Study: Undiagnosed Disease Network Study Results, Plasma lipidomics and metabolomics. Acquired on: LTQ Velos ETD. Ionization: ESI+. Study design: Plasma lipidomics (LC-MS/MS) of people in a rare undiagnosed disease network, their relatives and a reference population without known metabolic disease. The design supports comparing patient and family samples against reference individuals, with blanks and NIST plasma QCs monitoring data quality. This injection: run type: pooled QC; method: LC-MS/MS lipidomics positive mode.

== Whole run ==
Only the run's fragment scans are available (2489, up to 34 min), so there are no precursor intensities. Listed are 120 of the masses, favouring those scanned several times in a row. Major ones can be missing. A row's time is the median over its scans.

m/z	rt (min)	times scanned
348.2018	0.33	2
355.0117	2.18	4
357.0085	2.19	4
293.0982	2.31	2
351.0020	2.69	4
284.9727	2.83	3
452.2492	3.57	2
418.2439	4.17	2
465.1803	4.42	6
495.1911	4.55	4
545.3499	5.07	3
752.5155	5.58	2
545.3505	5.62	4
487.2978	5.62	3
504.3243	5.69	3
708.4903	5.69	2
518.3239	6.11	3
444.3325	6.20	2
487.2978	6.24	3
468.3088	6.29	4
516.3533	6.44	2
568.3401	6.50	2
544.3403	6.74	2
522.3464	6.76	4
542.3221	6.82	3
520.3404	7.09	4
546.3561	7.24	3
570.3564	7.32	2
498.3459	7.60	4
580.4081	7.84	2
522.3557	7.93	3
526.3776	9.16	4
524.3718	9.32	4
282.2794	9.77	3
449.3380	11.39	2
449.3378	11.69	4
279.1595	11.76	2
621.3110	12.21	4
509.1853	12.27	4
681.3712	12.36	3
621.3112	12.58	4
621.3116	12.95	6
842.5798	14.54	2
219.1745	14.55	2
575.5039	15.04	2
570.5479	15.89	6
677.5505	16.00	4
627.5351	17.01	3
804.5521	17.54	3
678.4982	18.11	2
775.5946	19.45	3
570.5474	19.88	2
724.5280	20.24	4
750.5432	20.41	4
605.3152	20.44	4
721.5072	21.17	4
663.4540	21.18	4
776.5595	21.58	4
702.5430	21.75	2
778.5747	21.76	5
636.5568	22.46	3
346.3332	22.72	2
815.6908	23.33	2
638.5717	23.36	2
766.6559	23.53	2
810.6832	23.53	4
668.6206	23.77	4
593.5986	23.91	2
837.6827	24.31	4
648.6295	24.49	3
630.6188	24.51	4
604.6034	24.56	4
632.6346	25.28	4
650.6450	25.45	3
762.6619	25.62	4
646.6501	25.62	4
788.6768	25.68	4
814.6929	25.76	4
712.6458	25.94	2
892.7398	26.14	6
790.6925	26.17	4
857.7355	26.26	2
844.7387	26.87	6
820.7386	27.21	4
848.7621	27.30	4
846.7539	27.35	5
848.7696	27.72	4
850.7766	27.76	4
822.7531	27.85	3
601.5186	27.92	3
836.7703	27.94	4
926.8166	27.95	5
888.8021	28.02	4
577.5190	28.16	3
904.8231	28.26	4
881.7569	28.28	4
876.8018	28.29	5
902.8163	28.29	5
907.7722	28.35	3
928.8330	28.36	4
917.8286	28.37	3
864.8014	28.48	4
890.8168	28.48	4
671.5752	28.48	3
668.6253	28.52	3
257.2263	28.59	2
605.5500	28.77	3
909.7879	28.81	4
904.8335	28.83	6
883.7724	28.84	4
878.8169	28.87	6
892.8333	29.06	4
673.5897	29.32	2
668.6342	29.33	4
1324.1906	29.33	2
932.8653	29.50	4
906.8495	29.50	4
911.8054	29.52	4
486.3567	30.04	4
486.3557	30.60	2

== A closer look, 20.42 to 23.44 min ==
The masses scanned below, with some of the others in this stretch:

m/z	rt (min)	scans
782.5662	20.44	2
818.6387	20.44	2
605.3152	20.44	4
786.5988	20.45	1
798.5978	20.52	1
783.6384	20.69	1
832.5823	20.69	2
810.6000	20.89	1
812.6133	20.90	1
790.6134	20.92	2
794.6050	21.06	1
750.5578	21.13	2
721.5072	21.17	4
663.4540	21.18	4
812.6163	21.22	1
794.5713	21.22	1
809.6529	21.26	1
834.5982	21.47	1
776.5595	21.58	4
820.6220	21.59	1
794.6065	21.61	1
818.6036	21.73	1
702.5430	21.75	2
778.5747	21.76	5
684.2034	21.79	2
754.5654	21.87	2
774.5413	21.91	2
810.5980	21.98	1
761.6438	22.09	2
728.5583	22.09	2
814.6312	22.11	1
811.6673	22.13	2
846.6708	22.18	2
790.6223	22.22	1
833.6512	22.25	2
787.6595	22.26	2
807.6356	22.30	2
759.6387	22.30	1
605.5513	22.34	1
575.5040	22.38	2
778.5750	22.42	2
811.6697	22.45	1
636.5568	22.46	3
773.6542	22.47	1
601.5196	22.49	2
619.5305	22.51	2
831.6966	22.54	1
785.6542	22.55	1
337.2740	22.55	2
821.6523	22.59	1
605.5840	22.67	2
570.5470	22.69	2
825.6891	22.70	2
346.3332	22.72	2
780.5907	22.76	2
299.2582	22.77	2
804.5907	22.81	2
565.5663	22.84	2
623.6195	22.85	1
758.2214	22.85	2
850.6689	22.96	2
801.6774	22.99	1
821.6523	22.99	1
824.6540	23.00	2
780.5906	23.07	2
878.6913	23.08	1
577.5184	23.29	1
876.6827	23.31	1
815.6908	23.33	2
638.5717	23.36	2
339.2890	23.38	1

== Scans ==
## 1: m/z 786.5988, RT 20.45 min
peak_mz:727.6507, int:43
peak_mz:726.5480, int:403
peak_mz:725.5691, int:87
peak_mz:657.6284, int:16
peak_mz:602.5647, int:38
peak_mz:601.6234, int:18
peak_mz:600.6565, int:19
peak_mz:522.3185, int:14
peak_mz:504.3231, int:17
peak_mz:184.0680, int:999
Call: Ion formula probably C44H85NO8P+. A better scan would help confirm this. Some main peaks are unassigned, so the spectrum may be mixed.

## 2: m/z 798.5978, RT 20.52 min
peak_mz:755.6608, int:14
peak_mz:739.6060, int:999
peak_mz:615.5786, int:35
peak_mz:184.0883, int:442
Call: Ion formula probably C45H85NO8P+. A better scan would help confirm this.

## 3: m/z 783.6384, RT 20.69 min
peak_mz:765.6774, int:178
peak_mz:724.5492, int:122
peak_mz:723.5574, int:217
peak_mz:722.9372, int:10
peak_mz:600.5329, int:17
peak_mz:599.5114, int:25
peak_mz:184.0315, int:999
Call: Probably SM 40:3;O2, C45H87N2O6P, as [M+H]+. A better scan would help confirm this. (p = 0.85).
Fragment ions:
  m/z 723.5574 C42H78NO6P+•

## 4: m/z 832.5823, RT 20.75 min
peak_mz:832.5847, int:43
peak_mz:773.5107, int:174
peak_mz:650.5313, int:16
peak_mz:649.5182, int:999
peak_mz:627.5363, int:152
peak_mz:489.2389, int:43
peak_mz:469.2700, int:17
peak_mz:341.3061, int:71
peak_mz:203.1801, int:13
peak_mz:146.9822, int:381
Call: Tentatively the lipid PC 38:4 (C46H84NO8P, [M+Na]+). (p = 0.50).
Fragment ions:
  m/z 146.9822 C2H5NaO4P+
  m/z 341.3061 C21H41O3+
  m/z 489.2389 C25H39NaO6P+
  m/z 627.5363 C41H71O4+
  m/z 773.5107 C43H75NaO8P+ loss of C3H9N
  m/z 832.5847 C46H84NNaO8P+ (precursor)

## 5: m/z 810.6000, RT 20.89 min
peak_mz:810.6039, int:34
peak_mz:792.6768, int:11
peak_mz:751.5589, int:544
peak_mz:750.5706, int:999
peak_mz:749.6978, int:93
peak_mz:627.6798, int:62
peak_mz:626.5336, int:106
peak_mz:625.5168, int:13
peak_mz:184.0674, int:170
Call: Ion formula probably C46H85NO8P+. Some main peaks are unassigned, so the spectrum may be mixed.

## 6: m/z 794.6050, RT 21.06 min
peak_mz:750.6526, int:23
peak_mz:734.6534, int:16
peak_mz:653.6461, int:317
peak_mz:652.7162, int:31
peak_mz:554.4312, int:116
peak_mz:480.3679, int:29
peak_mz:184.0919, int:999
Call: Ion formula probably C46H85NO7P+. A better scan would help confirm this. Some main peaks are unassigned, so the spectrum may be mixed.

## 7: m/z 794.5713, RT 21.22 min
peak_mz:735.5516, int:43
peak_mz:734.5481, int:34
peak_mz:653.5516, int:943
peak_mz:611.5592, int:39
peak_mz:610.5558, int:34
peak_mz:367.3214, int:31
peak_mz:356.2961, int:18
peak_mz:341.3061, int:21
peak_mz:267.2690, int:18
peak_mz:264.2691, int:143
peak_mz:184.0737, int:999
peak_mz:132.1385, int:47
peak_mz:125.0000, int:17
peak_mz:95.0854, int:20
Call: Ion formula C45H81NO8P+; adduct and structure open. (p = 0.99).
Fragment ions:
  m/z 132.1385 C7H18NO+
  m/z 184.0737 C5H15NO4P+
  m/z 264.2691 C18H34N+
  m/z 653.5516 C43H73O4+

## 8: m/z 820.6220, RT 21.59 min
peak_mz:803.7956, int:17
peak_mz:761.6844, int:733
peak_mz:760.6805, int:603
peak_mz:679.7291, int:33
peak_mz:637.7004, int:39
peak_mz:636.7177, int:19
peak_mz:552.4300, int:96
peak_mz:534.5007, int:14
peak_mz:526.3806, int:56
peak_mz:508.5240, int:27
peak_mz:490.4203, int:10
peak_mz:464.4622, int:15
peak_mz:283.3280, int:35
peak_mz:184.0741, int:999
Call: ether phosphatidylcholine; PC O-40:6; C48H86NO7P; [M+H]+.
Fragment ions:
  m/z 184.0741 C5H15NO4P+

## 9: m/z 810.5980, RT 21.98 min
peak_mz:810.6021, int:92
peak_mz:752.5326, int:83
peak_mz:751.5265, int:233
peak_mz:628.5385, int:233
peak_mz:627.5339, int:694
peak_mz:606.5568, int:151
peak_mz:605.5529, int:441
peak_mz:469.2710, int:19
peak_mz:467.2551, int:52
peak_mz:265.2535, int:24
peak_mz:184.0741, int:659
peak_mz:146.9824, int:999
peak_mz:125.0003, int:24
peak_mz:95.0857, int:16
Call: Ion formula C44H86NNaO8P+; adduct and structure open. A better scan would help confirm this. (p = 0.92).
Fragment ions:
  m/z 146.9824 C2H5NaO4P+
  m/z 467.2551 C23H41NaO6P+
  m/z 605.5529 C39H73O4+
  m/z 751.5265 C41H77NaO8P+ loss of C3H9N
  m/z 810.6021 C44H86NNaO8P+ (precursor)

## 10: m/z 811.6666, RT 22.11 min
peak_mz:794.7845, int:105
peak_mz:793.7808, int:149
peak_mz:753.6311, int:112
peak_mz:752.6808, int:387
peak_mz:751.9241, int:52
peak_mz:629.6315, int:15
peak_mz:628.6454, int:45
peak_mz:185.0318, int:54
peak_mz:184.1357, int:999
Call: Ion formula probably C47H92N2O6P+. A better scan would help confirm this. Some main peaks are unassigned, so the spectrum may be mixed.

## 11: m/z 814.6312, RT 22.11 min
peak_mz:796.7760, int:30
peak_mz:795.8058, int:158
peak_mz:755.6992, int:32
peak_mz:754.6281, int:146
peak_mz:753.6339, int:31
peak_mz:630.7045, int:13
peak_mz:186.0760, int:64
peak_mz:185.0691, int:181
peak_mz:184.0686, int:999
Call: Ion formula probably C46H89NO8P+. A better scan would help confirm this. Some main peaks are unassigned, so the spectrum may be mixed.

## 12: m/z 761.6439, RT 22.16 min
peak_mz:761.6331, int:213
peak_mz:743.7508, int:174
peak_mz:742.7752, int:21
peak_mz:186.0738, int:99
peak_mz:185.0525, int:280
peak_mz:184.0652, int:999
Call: Tentatively the lipid SM 38:1;O2 (C43H87N2O6P, [M+H]+). What was isolated is the M+2 isotope of that ion. (p = 0.51)

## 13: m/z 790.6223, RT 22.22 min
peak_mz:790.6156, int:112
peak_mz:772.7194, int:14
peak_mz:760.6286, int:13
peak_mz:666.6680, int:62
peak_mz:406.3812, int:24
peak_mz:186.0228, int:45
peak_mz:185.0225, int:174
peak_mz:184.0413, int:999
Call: Ion formula probably C44H87NO8P+. What was isolated is the M+2 isotope of that ion.

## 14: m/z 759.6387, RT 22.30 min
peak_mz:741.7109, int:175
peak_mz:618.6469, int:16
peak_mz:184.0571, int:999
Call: Ion formula probably C43H88N2O6P+. A better scan would help confirm this. Some main peaks are unassigned, so the spectrum may be mixed.

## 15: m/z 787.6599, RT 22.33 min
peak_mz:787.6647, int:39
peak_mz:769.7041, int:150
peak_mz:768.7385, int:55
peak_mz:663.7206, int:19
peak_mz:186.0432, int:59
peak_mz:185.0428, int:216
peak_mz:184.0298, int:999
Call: Ion formula probably C45H90N2O6P+. What was isolated is the M+2 isotope of that ion.

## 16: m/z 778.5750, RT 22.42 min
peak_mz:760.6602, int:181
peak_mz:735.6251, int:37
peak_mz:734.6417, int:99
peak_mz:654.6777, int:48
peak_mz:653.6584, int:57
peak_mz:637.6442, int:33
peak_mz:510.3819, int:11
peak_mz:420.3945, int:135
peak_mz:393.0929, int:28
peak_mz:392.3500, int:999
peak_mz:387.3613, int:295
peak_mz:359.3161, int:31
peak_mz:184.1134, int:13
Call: Ion formula C45H81NO7P+; adduct and structure open. A better scan would help confirm this.

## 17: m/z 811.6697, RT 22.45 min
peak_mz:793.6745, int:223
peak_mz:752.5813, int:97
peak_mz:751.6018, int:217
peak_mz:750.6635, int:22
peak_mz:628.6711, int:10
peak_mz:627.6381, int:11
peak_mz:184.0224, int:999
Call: Ion formula probably C47H92N2O6P+. A better scan would help confirm this.

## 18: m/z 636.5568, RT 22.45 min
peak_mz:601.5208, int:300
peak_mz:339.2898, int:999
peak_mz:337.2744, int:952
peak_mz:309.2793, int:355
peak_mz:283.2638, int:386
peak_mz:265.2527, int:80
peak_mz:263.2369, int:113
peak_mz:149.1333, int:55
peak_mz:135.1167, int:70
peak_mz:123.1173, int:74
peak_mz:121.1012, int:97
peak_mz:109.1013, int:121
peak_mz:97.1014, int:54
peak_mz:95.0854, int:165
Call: Lipid: DG 18:1_18:2 (C39H70O5, [M+NH4]+).
Fragment ions:
  m/z 95.0854 C7H11+
  m/z 97.1014 C7H13+
  m/z 109.1013 C8H13+
  m/z 121.1012 C9H13+
  m/z 123.1173 C9H15+
  m/z 135.1167 C10H15+
  m/z 149.1333 C11H17+
  m/z 263.2369 C18H31O+
  m/z 265.2527 C18H33O+
  m/z 283.2638 C18H35O2+
  m/z 309.2793 C20H37O2+
  m/z 337.2744 C21H37O3+
  m/z 339.2898 C21H39O3+
  m/z 601.5208 C39H69O4+ loss of H2O + NH3

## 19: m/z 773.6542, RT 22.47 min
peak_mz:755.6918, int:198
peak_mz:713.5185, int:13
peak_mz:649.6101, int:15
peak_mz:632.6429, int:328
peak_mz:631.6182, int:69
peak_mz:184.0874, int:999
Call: Ion formula probably C44H90N2O6P+. A better scan would help confirm this.

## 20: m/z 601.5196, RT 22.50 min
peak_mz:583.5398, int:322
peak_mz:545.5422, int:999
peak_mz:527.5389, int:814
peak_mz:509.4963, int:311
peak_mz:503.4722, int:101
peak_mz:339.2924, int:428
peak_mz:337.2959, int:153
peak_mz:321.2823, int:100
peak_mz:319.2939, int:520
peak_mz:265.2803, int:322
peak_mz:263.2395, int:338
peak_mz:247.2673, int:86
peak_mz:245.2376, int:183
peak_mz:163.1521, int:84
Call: Elutes with scan 18, and the two masses fit one molecule, C39H70O5, as [M+NH4]+ there and [M+H-H2O]+ here. The ion is then C39H69O4+.

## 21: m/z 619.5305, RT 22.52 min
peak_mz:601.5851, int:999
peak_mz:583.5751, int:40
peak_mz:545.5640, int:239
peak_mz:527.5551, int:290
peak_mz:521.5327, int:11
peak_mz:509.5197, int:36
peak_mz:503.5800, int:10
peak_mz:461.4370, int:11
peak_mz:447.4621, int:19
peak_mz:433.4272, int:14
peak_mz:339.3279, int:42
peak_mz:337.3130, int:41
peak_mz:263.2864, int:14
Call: Appears at about the same time as scan 18, and the two masses fit one molecule, C39H70O5, as [M+NH4]+ there and [M+H]+ here. From this scan alone: Reads as inorganic or metal-containing ion. (p = 0.80)

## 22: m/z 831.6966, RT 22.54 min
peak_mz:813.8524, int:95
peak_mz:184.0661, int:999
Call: Ion formula probably C47H96N2O7P+. A better scan would help confirm this.

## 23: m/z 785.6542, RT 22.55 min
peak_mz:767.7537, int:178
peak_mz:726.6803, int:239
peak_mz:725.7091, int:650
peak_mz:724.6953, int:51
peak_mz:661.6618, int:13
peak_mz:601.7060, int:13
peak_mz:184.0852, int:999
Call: Ion formula probably C45H90N2O6P+. A better scan would help confirm this.

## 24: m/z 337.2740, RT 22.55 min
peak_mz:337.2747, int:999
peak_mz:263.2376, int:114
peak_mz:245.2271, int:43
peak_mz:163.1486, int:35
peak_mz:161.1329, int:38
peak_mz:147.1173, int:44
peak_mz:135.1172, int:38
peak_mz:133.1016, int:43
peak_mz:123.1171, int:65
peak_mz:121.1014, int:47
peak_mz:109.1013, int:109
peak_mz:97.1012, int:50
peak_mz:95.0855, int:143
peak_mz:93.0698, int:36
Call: Tentatively the lipid MG 18:2 (C21H38O4, [M+H-H2O]+). (p = 0.65).
Fragment ions:
  m/z 93.0698 C7H9+
  m/z 95.0855 C7H11+
  m/z 97.1012 C7H13+
  m/z 109.1013 C8H13+
  m/z 121.1014 C9H13+
  m/z 123.1171 C9H15+
  m/z 133.1016 C10H13+
  m/z 135.1172 C10H15+
  m/z 147.1173 C11H15+
  m/z 161.1329 C12H17+
  m/z 163.1486 C12H19+
  m/z 245.2271 C18H29+ loss of C3H8O3
  m/z 263.2376 C18H31O+ loss of C3H6O2
  m/z 337.2747 C21H37O3+ (precursor)

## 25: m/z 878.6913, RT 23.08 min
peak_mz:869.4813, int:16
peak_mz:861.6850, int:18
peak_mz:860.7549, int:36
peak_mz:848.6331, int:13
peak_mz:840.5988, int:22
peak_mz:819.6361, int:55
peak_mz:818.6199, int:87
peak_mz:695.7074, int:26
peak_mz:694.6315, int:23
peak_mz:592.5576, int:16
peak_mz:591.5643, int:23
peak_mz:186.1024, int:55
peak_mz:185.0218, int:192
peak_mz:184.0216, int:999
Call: Ion formula probably C52H95NO7P+. What was isolated is the M+2 isotope of that ion.

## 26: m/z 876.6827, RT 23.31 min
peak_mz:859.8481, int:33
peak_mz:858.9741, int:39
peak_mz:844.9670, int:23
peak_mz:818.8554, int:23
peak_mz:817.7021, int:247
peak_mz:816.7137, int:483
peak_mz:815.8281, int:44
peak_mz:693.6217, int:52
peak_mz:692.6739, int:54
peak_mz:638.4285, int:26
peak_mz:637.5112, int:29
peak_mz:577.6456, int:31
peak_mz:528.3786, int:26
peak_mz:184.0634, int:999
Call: Ion formula probably C52H95NO7P+. A better scan would help confirm this.

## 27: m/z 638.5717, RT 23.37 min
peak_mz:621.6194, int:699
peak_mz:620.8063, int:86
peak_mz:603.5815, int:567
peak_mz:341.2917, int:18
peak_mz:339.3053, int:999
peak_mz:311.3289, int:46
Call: Ion formula probably C39H76NO5+. Some main peaks are unassigned, so the spectrum may be mixed.

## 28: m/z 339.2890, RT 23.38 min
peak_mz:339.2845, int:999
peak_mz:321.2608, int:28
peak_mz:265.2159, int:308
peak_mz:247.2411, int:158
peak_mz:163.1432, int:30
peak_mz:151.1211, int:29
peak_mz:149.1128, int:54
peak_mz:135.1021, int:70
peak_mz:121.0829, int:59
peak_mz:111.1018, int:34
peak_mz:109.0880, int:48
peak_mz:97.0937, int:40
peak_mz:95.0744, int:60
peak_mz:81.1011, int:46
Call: Low-mass fragments fit 135.1021 C6H15O3+.

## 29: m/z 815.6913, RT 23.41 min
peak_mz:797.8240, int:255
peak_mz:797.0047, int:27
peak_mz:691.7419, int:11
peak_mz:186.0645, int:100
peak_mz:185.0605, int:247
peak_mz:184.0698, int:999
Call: Ion formula probably C47H94N2O6P+. What was isolated is the M+2 isotope of that ion.

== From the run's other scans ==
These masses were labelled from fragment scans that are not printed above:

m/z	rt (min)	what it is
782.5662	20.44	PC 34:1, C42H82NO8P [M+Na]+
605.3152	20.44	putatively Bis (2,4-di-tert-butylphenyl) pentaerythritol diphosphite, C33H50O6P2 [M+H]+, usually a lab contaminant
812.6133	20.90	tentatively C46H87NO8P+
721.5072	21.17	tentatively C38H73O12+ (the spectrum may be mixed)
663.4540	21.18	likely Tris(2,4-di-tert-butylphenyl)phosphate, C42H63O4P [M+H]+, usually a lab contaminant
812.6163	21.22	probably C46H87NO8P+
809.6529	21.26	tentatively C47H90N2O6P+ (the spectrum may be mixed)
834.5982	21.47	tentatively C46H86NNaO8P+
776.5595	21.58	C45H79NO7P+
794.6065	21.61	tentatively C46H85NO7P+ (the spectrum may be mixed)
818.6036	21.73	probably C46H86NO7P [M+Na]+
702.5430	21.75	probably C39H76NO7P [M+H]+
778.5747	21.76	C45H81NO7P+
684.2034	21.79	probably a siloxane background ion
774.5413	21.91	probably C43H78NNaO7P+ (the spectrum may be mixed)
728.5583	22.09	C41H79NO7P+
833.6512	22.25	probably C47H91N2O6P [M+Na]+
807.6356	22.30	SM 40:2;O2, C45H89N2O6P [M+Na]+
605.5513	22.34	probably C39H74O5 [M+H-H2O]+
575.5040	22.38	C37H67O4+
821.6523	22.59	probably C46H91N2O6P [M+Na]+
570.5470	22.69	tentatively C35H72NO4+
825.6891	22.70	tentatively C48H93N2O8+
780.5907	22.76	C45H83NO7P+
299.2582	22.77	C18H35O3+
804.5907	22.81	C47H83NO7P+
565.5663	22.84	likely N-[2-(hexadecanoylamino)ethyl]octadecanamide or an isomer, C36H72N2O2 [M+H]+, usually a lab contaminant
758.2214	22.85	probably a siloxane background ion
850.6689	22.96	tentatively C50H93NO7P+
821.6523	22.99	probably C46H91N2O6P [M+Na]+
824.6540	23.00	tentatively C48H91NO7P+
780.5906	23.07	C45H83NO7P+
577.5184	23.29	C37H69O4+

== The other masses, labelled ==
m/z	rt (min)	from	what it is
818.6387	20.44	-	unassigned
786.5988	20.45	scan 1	tentatively C44H85NO8P+ (the spectrum may be mixed)
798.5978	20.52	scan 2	tentatively C45H85NO8P+
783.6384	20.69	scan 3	likely SM 40:3;O2, C45H87N2O6P [M+H]+
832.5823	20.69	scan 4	tentatively PC 38:4, C46H84NO8P [M+Na]+
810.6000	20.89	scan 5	tentatively C46H85NO8P+ (the spectrum may be mixed)
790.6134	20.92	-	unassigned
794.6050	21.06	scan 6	tentatively C46H85NO7P+ (the spectrum may be mixed)
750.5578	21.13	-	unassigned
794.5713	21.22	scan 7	C45H81NO8P+
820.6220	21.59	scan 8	PC O-40:6, C48H86NO7P [M+H]+
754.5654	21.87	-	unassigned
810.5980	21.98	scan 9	probably C44H86NNaO8P+
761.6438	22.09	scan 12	perhaps an isotope peak of C43H88N2O6P+
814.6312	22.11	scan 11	tentatively C46H89NO8P+ (the spectrum may be mixed)
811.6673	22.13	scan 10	tentatively C47H92N2O6P+ (the spectrum may be mixed)
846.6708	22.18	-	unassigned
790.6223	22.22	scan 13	perhaps an isotope peak of C44H87NO8P+
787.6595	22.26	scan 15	perhaps an isotope peak of C45H90N2O6P+
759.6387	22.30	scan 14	tentatively C43H88N2O6P+ (the spectrum may be mixed)
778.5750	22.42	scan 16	probably C45H81NO7P+
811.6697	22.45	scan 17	tentatively C47H92N2O6P+
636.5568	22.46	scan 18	DG 18:1_18:2, C39H70O5 [M+NH4]+
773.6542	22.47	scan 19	tentatively C44H90N2O6P+
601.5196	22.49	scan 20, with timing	probably [M+H-H2O]+ of the molecule that gives 636.5568 (DG 18:1_18:2)
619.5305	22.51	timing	probably [M+H]+ of the molecule that gives 636.5568 (DG 18:1_18:2)
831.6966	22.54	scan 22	tentatively C47H96N2O7P+
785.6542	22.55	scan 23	tentatively C45H90N2O6P+
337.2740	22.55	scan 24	tentatively MG 18:2, C21H38O4 [M+H-H2O]+
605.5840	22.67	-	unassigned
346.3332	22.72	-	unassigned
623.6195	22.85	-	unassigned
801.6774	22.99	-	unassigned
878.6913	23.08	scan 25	perhaps an isotope peak of C52H95NO7P+
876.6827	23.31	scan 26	tentatively C52H95NO7P+
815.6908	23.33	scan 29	perhaps an isotope peak of C47H94N2O6P+
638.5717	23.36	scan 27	tentatively C39H76NO5+ (the spectrum may be mixed)
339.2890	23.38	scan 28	unassigned

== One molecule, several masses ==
- At 22.46 min, 3 masses probably come from one molecule, DG 18:1_18:2 (C39H70O5): 636.5568 [M+NH4]+, 619.5305 [M+H]+ and 601.5196 [M+H-H2O]+.